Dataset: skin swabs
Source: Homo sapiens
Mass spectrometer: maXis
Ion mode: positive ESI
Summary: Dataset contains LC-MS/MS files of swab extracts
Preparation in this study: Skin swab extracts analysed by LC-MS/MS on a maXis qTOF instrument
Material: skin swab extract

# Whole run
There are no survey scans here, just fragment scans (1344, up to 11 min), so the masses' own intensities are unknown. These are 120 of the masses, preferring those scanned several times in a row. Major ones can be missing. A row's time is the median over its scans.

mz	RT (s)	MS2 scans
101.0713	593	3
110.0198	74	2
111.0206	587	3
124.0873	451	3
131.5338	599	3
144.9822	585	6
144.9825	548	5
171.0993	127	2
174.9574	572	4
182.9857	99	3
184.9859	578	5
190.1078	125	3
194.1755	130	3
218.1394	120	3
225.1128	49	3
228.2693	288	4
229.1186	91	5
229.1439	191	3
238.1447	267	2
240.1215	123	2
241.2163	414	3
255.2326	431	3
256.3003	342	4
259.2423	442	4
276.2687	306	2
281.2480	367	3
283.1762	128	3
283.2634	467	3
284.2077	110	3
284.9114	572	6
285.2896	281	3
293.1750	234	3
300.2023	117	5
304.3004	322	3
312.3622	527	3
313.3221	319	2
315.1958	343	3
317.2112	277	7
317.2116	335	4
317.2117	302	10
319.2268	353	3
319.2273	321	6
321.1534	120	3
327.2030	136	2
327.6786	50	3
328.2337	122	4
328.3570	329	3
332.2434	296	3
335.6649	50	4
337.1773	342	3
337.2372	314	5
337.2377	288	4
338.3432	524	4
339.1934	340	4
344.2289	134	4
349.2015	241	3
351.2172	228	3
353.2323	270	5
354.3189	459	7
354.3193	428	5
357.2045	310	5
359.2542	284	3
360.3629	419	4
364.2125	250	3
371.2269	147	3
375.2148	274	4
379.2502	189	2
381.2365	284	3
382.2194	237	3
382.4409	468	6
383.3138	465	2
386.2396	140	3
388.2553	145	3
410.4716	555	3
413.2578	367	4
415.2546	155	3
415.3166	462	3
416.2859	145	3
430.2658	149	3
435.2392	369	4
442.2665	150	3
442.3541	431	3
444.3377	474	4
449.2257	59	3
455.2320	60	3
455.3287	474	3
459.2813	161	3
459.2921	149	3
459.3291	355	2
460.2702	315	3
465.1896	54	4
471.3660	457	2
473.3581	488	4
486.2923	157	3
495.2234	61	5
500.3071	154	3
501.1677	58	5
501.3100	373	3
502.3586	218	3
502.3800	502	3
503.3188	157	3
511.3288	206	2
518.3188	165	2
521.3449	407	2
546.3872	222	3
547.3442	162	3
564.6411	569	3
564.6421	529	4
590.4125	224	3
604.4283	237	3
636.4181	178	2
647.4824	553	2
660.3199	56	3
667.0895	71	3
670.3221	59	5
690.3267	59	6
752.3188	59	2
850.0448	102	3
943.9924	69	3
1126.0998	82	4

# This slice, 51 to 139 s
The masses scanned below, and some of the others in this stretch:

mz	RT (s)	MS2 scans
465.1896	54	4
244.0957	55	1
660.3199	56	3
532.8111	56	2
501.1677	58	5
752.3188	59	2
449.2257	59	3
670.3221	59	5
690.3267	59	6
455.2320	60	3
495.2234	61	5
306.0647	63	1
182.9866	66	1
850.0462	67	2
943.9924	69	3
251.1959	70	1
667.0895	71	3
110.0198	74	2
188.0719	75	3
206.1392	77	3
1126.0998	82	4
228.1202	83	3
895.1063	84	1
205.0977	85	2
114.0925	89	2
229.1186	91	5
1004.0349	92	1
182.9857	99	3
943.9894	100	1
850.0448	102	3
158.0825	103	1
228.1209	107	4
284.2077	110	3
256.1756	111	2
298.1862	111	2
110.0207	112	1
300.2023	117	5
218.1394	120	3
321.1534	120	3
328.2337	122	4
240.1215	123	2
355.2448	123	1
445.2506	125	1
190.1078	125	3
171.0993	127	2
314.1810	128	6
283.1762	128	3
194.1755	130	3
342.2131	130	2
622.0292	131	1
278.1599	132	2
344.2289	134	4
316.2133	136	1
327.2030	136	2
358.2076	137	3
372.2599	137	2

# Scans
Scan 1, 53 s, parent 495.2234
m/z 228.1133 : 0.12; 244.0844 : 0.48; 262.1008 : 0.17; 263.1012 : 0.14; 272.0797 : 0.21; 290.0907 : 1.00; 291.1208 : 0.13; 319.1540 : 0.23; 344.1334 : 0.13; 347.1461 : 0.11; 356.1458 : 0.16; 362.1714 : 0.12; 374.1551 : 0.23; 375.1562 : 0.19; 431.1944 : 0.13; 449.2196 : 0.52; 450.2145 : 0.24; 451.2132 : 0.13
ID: Losses from the precursor: CH2O2 to 449.2196. Formula candidates: C26H31N4O6+ 0.09.

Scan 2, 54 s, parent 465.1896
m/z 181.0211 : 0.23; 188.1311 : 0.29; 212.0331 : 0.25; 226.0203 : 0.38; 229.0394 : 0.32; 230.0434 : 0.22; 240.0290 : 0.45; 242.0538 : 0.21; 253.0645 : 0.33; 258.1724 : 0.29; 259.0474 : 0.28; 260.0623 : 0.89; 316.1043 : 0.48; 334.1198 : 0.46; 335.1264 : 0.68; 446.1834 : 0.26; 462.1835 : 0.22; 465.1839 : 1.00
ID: Formula candidates: C22H29N2O9+ 0.09.

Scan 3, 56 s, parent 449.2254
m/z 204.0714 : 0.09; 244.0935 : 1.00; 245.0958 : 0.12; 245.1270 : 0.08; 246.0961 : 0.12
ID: Formula candidates: C27H33N2O2S+ 0.08.

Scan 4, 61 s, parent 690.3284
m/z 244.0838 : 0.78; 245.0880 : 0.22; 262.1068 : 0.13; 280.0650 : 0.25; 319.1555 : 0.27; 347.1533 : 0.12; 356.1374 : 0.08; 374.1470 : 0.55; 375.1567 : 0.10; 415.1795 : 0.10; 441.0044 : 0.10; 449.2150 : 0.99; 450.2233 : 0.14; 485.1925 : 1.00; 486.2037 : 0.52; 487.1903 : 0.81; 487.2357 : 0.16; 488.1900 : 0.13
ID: Formula candidates: C39H48NO10+ 0.11.

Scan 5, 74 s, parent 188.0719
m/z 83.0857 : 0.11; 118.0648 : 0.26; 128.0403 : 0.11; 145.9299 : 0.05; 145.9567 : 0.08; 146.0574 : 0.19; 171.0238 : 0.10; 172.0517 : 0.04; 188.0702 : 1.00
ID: Ion formula probably C11H10NO2+.

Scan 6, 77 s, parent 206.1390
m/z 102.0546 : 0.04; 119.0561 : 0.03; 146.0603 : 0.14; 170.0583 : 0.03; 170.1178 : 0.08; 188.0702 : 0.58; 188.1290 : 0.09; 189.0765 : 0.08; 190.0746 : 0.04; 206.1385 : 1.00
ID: The ion is C9H20NO4+.

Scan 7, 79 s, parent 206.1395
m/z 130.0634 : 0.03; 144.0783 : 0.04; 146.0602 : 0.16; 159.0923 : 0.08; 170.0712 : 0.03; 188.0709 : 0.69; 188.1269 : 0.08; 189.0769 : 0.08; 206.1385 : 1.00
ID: The ion is C9H20NO4+.

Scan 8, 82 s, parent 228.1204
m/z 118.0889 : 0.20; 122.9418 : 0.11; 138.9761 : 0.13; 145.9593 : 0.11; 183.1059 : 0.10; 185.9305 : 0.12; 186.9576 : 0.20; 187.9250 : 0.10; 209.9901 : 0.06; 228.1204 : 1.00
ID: The ion is C9H19NNaO4+. This ion alone may not settle the call.

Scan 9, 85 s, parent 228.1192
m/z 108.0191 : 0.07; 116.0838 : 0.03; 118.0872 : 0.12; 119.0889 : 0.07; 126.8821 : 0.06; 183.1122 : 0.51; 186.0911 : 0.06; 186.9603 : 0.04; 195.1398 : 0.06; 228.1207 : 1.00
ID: The ion is C9H19NNaO4+. This ion alone may not settle the call.

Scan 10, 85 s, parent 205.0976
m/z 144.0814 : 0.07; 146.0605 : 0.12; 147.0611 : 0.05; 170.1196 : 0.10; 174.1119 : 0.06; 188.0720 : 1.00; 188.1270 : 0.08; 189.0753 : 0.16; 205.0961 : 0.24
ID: [M+H]+ of C11H12N2O2, probably Tryptophan, NC(Cc1c[nH]c2ccccc12)C(=O)O. Likely class: Indoles and derivatives. This scan alone may not settle the call.
Ranked candidates for C11H12N2O2 [M+H]+:
Tryptophan, NC(Cc1c[nH]c2ccccc12)C(=O)O (72%)
other (28%)
Fragment ions:
m/z 205.0961 precursor
m/z 188.0720 C11H10NO2+ (loss of NH3)
m/z 146.0605 C9H8NO+ (loss of C2H5NO)
m/z 144.0814 C10H10N+ (loss of CH3NO2)

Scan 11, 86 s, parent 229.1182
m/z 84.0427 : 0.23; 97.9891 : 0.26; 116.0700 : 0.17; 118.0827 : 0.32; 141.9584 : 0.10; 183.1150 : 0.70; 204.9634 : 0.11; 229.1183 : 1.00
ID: The ion is C10H17N2O4+. This scan alone may not settle the call.

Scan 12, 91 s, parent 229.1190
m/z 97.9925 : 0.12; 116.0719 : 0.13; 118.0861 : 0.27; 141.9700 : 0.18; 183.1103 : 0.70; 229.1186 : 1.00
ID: Ion formula probably C10H17N2O4+.

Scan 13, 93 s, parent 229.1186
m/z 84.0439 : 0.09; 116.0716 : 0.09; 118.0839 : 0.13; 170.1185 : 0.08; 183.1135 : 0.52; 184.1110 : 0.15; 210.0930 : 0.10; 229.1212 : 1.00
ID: Losses from the precursor: CH2O2 to 183.1135. Formula candidates: C10H17N2O4+ 0.83. The first would be C10H16N2O4 as [M+H]+. Under C10H17N2O4+: assigned ions: 183.1135 C9H15N2O2+, 170.1185 C9H16NO2+, 116.0716 C5H10NO2+, 84.0439 C4H6NO+. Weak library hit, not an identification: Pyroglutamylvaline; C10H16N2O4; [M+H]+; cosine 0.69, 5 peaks.

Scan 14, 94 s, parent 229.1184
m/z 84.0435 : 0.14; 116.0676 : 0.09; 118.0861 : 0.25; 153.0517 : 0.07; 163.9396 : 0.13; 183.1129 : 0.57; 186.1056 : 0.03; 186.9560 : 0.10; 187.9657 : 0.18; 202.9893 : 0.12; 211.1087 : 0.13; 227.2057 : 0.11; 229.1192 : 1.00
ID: [M+H]+ of C10H16N2O4; a weak lead is Pyroglutamylvaline, CC(C)C(NC(=O)C1CCC(=O)N1)C(=O)O or something close to it. Likely class: Carboxylic acids and derivatives.
Fragment ions:
m/z 229.1192 precursor
m/z 211.1087 C10H15N2O3+ (loss of H2O)
m/z 183.1129 C9H15N2O2+ (loss of CH2O2)
m/z 118.0861 C5H12NO2+ (loss of C5H5NO2)
m/z 84.0435 C4H6NO+ (loss of C6H11NO3)

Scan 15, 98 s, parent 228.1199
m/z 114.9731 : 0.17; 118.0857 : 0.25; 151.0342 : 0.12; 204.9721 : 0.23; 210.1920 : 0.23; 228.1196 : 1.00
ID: The ion is C9H19NNaO4+. This ion alone may not settle the call.

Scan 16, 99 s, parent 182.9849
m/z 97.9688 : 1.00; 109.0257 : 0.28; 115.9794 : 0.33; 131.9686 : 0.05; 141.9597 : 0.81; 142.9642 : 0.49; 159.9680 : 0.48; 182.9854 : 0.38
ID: Likely inorganic or metal-containing ion.

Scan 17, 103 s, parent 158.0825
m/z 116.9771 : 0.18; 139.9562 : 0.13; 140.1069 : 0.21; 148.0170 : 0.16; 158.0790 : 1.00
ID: Ion formula probably C7H12NO3+. This scan alone may not settle the call.

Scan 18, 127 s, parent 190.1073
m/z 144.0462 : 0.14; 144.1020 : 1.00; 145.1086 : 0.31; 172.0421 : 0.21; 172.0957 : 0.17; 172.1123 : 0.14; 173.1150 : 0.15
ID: The ion is C8H16NO4+. Likely class: Carboxylic acids and derivatives.
Fragment ions:
m/z 172.0957 C8H14NO3+ (loss of H2O)
m/z 144.1020 C7H14NO2+ (loss of CH2O2)

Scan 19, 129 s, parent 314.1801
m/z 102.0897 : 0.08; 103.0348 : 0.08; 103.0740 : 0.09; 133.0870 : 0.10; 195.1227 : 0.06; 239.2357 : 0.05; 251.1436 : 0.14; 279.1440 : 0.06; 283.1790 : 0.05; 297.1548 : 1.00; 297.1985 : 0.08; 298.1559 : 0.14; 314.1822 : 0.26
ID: Likely formula C12H24O8 ([M+NH4]+, ion C12H28NO8+).
Fragment ions:
m/z 314.1822 precursor
m/z 297.1548 C12H25O8+ (loss of NH3)
m/z 279.1440 C12H23O7+ (loss of H2O + NH3)
m/z 195.1227 C8H19O5+ (loss of C4H9NO3)
m/z 133.0870 C6H13O3+ (loss of C6H15NO5)
m/z 103.0740 C5H11O2+

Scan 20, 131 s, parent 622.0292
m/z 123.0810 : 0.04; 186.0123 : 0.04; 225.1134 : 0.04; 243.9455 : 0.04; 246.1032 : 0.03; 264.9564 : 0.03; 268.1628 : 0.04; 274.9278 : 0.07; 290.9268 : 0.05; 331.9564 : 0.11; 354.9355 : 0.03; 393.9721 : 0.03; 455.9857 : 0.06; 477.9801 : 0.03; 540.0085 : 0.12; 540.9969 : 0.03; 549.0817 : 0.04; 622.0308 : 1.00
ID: Unassigned.

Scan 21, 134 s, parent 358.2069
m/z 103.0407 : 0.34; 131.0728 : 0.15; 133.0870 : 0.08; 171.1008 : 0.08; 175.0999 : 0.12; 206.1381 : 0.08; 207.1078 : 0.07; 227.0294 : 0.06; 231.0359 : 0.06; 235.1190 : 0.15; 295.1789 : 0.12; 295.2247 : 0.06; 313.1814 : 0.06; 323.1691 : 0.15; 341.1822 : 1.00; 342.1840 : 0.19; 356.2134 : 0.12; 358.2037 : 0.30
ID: Ion formula probably C15H28N5O5+.
Fragment ions:
m/z 358.2037 precursor
m/z 341.1822 C15H25N4O5+ (loss of NH3)
m/z 323.1691 C15H23N4O4+ (loss of H2O + NH3)
m/z 295.1789 C14H23N4O3+ (loss of CH5NO2)
m/z 207.1078 C6H15N4O4+ (loss of C9H13NO)
m/z 171.1008 C9H15O3+ (loss of C6H13N5O2)
m/z 133.0870 C6H13O3+

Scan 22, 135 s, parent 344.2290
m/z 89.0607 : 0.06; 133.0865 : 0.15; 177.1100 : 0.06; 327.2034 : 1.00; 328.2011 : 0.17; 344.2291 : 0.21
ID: C14H30O8, seen as [M+NH4]+; assigned to heptaethylene glycol, OCCOCCOCCOCCOCCOCCOCCO. Likely class: Organooxygen compounds.
Ranked candidates for C14H30O8 [M+NH4]+:
heptaethylene glycol, OCCOCCOCCOCCOCCOCCOCCO (97%)
other (3%)
Fragment ions:
m/z 344.2291 precursor
m/z 327.2034 C14H31O8+ (loss of NH3)
m/z 177.1100 C8H17O4+ (piece *CCOCCOCCOCCO)
m/z 133.0865 C6H13O3+ (piece *CCOCCOCCO)
m/z 89.0607 C4H9O2+ (piece *CCOCCO)

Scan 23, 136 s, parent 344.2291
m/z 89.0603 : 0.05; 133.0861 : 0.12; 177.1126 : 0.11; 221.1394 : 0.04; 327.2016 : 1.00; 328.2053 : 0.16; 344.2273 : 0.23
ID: C14H30O8, seen as [M+NH4]+; assigned to heptaethylene glycol, OCCOCCOCCOCCOCCOCCOCCO. Likely class: Organooxygen compounds.
Ranked candidates for C14H30O8 [M+NH4]+:
heptaethylene glycol, OCCOCCOCCOCCOCCOCCOCCO (96%)
other (4%)
Fragment ions:
m/z 344.2273 precursor
m/z 327.2016 C14H31O8+ (loss of NH3)
m/z 177.1126 C8H17O4+ (piece *CCOCCOCCOCCO)
m/z 133.0861 C6H13O3+ (piece *CCOCCOCCO)
m/z 89.0603 C4H9O2+ (piece *CCOCCO)

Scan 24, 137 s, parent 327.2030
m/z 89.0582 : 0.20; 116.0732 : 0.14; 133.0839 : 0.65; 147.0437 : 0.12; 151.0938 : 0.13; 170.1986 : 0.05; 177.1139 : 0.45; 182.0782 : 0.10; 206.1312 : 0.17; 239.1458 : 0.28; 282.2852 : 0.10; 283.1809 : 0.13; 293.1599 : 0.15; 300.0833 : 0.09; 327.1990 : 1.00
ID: Elutes with scan 22, and the two masses fit one molecule, C14H30O8, as [M+NH4]+ there and [M+H]+ here. C14H30O8, seen as [M+H]+; assigned to heptaethylene glycol, OCCOCCOCCOCCOCCOCCOCCO. Likely class: Organooxygen compounds.
Ranked candidates for C14H30O8 [M+H]+:
heptaethylene glycol, OCCOCCOCCOCCOCCOCCOCCO (100%)
other (0%)
Fragment ions:
m/z 327.1990 precursor
m/z 293.1599 C13H25O7+
m/z 239.1458 C10H23O6+ (piece *OCCOCCOCCOCCOCCO)
m/z 177.1139 C8H17O4+ (piece *CCOCCOCCOCCO)
m/z 147.0437 C9H7O2+
m/z 133.0839 C6H13O3+ (piece *CCOCCOCCO)
m/z 89.0582 C4H9O2+ (piece *CCOCCO)

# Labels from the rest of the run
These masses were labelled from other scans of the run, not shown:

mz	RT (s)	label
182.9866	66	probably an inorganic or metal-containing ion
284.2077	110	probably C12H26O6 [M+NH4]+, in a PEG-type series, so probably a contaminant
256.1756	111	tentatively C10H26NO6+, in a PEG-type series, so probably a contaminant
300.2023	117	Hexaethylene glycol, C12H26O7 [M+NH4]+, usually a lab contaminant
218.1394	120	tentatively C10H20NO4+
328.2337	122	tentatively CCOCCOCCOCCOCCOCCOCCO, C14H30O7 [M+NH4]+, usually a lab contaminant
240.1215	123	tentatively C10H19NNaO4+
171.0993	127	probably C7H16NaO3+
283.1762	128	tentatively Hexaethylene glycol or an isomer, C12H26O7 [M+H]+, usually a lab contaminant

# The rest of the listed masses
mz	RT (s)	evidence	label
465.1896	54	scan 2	unlabelled
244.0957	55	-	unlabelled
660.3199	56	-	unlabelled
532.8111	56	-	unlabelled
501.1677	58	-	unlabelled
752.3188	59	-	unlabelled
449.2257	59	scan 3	unlabelled
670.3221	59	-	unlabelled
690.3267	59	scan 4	unlabelled
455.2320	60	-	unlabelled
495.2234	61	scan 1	unlabelled
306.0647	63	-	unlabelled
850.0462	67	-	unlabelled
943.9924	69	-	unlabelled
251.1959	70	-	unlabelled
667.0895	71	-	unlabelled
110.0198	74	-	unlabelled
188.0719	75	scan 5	tentatively C11H10NO2+
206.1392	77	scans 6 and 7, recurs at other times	probably C9H20NO4+ (perhaps background, or a peak's tail)
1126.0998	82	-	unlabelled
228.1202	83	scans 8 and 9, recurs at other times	probably C9H19NNaO4+ (perhaps background, or a peak's tail)
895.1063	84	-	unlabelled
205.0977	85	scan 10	likely Tryptophan, C11H12N2O2 [M+H]+
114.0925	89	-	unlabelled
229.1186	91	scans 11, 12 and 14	tentatively Pyroglutamylvaline or an isomer, C10H16N2O4 [M+H]+
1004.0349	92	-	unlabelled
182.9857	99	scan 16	probably an inorganic or metal-containing ion
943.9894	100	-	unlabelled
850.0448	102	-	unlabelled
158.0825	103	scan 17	tentatively C7H12NO3+
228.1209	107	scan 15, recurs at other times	probably C9H19NNaO4+ (perhaps background, or a peak's tail)
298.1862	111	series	likely a PEG-type polymer or detergent, one of a series with steps of C2H4O
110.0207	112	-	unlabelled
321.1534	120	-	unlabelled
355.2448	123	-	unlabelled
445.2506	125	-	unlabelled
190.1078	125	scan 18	C8H16NO4+
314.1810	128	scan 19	probably C12H24O8 [M+NH4]+
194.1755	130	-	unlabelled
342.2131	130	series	likely a PEG-type polymer or detergent, one of a series with steps of C2H4O
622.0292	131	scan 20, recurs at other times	unlabelled (perhaps background, or a peak's tail)
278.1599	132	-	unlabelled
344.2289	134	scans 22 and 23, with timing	probably [M+NH4]+ of the molecule that gives 327.2030 (heptaethylene glycol), usually a lab contaminant
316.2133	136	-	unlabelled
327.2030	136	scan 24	heptaethylene glycol, C14H30O8 [M+H]+, usually a lab contaminant
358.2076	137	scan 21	tentatively C15H28N5O5+
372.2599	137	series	likely a PEG-type polymer or detergent, one of a series with steps of C2H4O

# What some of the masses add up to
- At 136 s, 2 masses probably come from one molecule, heptaethylene glycol (C14H30O8), usually a lab contaminant: 327.2030 [M+H]+ and 344.2289 [M+NH4]+.